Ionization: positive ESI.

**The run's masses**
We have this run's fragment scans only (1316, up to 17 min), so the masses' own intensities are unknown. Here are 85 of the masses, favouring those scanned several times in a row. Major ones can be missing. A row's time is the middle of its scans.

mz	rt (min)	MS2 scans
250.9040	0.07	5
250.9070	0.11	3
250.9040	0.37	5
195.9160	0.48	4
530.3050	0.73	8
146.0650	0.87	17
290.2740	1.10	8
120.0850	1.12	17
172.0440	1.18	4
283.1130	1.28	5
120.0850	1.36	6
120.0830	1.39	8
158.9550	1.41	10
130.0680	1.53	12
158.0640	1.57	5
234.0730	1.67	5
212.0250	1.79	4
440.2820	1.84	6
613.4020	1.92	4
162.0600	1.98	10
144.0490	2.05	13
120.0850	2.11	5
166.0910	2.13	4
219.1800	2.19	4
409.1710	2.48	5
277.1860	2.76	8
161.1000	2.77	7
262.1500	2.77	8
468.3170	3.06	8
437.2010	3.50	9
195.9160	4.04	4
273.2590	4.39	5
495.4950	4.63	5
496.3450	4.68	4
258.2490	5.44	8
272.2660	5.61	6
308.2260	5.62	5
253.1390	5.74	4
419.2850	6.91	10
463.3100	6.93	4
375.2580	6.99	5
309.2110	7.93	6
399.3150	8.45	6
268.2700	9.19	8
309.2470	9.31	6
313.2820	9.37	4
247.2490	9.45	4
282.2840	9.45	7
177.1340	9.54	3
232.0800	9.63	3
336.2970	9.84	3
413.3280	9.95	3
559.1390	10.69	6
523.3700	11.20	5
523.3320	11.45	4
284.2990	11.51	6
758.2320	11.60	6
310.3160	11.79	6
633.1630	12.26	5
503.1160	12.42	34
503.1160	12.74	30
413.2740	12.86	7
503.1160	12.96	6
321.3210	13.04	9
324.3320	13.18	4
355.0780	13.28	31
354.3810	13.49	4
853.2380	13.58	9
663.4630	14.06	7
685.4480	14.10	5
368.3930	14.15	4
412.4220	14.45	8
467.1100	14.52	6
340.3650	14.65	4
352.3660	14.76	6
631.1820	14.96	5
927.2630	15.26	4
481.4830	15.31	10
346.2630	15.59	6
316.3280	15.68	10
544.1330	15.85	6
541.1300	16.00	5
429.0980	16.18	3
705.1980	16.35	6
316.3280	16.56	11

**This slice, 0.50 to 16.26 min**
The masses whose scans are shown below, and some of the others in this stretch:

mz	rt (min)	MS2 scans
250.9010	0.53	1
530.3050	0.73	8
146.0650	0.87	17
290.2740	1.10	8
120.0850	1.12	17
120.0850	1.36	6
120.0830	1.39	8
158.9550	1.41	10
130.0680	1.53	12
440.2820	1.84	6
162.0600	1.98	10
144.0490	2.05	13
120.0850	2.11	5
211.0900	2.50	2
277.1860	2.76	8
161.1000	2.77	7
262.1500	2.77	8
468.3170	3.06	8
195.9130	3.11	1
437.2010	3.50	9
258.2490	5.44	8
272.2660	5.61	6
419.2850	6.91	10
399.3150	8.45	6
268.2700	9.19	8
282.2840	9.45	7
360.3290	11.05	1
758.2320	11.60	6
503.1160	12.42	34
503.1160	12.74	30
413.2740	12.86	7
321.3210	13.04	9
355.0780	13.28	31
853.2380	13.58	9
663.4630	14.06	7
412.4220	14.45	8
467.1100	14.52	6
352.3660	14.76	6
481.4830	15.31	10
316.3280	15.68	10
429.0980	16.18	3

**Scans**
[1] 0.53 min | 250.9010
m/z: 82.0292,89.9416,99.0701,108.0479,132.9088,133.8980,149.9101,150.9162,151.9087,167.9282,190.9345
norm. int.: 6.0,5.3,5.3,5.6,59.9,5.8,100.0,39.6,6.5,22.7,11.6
Reads as inorganic or metal-containing ion.

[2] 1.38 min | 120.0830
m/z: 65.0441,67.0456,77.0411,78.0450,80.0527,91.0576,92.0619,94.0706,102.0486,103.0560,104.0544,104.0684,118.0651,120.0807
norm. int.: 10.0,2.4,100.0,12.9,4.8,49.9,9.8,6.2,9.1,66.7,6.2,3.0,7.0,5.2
The ion is C5H14NS+.

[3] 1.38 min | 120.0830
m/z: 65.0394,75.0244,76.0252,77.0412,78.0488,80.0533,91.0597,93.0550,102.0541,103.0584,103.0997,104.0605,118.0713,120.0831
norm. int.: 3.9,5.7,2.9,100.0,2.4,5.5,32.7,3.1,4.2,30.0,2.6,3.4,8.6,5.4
The ion is C5H14NS+.

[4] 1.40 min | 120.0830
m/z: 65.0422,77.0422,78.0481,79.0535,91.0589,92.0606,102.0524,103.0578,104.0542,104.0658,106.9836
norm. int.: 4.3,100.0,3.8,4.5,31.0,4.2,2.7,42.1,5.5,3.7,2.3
The ion is C5H14NS+.

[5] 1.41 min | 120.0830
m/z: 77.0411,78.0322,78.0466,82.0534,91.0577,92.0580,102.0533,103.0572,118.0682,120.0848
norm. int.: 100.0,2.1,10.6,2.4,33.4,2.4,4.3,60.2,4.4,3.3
The ion is C5H14NS+.

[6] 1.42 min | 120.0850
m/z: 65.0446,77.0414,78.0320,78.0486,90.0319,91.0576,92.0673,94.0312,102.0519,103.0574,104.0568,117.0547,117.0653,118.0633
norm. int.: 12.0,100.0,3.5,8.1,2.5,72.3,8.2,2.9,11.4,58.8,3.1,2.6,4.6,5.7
The ion is C5H14NS+.

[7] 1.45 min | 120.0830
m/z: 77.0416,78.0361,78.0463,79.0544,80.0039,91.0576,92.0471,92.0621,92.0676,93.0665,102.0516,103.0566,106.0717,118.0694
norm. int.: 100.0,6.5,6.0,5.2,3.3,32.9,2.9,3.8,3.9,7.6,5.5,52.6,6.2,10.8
The ion is C5H14NS+.

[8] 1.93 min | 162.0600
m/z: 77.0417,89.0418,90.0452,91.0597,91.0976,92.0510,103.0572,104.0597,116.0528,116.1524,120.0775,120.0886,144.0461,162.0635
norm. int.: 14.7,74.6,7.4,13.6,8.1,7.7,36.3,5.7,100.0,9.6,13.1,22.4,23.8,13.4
Ion C6H12NO2S+, likely [M+H]+ of C6H11NO2S; structure open.

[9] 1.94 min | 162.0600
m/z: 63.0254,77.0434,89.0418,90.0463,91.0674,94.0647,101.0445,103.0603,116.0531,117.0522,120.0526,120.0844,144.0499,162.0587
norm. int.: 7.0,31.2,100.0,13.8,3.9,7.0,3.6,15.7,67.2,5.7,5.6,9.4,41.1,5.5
Ion C6H12NO2S+, likely [M+H]+ of C6H11NO2S; structure open.

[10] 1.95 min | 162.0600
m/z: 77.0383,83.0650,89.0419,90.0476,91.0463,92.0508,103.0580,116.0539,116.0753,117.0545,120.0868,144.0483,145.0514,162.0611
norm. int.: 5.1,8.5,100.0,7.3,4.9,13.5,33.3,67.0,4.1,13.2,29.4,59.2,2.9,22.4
Ion C6H12NO2S+, likely [M+H]+ of C6H11NO2S; structure open.

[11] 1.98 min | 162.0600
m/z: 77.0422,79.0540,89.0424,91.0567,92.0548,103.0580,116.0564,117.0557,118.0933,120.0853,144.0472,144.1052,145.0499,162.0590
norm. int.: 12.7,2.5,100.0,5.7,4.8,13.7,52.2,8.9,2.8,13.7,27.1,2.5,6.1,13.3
Ion C6H12NO2S+, likely [M+H]+ of C6H11NO2S; structure open.

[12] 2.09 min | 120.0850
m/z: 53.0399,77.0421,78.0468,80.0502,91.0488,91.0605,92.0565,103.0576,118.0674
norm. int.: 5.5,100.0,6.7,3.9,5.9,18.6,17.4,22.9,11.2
The ion is C5H14NS+.

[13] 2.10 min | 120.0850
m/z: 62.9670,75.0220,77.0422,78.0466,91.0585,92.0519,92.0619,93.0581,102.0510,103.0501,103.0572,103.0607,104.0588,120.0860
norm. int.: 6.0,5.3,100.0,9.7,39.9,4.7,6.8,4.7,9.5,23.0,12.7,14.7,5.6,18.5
The ion is C5H14NS+.

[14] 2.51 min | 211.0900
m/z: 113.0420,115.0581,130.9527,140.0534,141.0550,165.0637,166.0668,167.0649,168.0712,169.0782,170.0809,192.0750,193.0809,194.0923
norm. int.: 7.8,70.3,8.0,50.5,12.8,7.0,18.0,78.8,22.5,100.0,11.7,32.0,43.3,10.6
Losses from the precursor: C2H2O to 169.0782, CH3NO to 166.0668. Best ion formula, uncertain: C13H11N2O+. A better scan would help confirm this. Much of the strong signal is not assigned to this ion.

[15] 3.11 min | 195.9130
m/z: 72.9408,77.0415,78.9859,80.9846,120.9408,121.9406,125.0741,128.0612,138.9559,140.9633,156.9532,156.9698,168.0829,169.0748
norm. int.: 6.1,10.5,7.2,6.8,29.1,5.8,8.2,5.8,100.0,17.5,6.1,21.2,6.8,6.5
Reads as inorganic or metal-containing ion.

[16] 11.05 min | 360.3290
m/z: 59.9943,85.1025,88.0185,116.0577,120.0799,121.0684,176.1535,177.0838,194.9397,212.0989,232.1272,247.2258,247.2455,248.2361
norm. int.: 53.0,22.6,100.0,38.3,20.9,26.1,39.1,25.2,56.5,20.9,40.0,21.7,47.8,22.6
The ion is C22H43NNaO+. This ion alone may not settle the call.

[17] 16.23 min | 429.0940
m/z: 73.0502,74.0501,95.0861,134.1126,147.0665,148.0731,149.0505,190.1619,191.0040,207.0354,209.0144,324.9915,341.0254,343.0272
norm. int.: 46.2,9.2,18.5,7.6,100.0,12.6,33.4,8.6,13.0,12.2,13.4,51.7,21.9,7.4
Reads as siloxane background ion.

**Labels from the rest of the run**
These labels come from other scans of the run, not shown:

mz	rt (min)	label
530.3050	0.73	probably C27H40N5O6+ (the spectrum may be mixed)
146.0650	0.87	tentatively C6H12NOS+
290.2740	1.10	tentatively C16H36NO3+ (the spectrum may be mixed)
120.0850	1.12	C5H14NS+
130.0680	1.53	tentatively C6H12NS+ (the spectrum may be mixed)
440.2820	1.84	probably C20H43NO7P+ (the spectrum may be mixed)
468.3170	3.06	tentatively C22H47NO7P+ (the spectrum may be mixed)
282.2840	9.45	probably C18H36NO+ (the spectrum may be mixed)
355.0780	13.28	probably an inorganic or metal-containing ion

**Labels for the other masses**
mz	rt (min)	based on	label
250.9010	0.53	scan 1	probably an inorganic or metal-containing ion
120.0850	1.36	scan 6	C5H14NS+
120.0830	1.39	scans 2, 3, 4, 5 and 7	C5H14NS+
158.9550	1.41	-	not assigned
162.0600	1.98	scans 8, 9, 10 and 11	probably C6H11NO2S [M+H]+
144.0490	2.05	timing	probably [M+H-H2O]+ of the molecule that gives 162.0600 (C6H11NO2S)
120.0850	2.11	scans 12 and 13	C5H14NS+
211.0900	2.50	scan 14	tentatively C13H11N2O+ (the spectrum may be mixed)
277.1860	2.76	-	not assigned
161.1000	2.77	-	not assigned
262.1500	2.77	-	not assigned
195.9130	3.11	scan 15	probably an inorganic or metal-containing ion
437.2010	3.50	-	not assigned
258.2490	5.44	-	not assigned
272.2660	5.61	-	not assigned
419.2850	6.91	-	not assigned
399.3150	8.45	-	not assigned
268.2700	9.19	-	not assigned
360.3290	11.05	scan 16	probably C22H43NNaO+
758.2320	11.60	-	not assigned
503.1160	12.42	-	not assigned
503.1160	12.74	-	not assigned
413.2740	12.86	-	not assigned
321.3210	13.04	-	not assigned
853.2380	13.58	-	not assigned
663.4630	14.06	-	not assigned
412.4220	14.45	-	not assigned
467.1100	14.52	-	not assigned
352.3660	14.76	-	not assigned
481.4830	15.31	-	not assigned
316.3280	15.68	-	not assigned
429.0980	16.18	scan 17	probably a siloxane background ion

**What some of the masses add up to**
- At 1.98 min, 2 masses probably come from one molecule, C6H11NO2S: 162.0600 [M+H]+ and 144.0490 [M+H-H2O]+.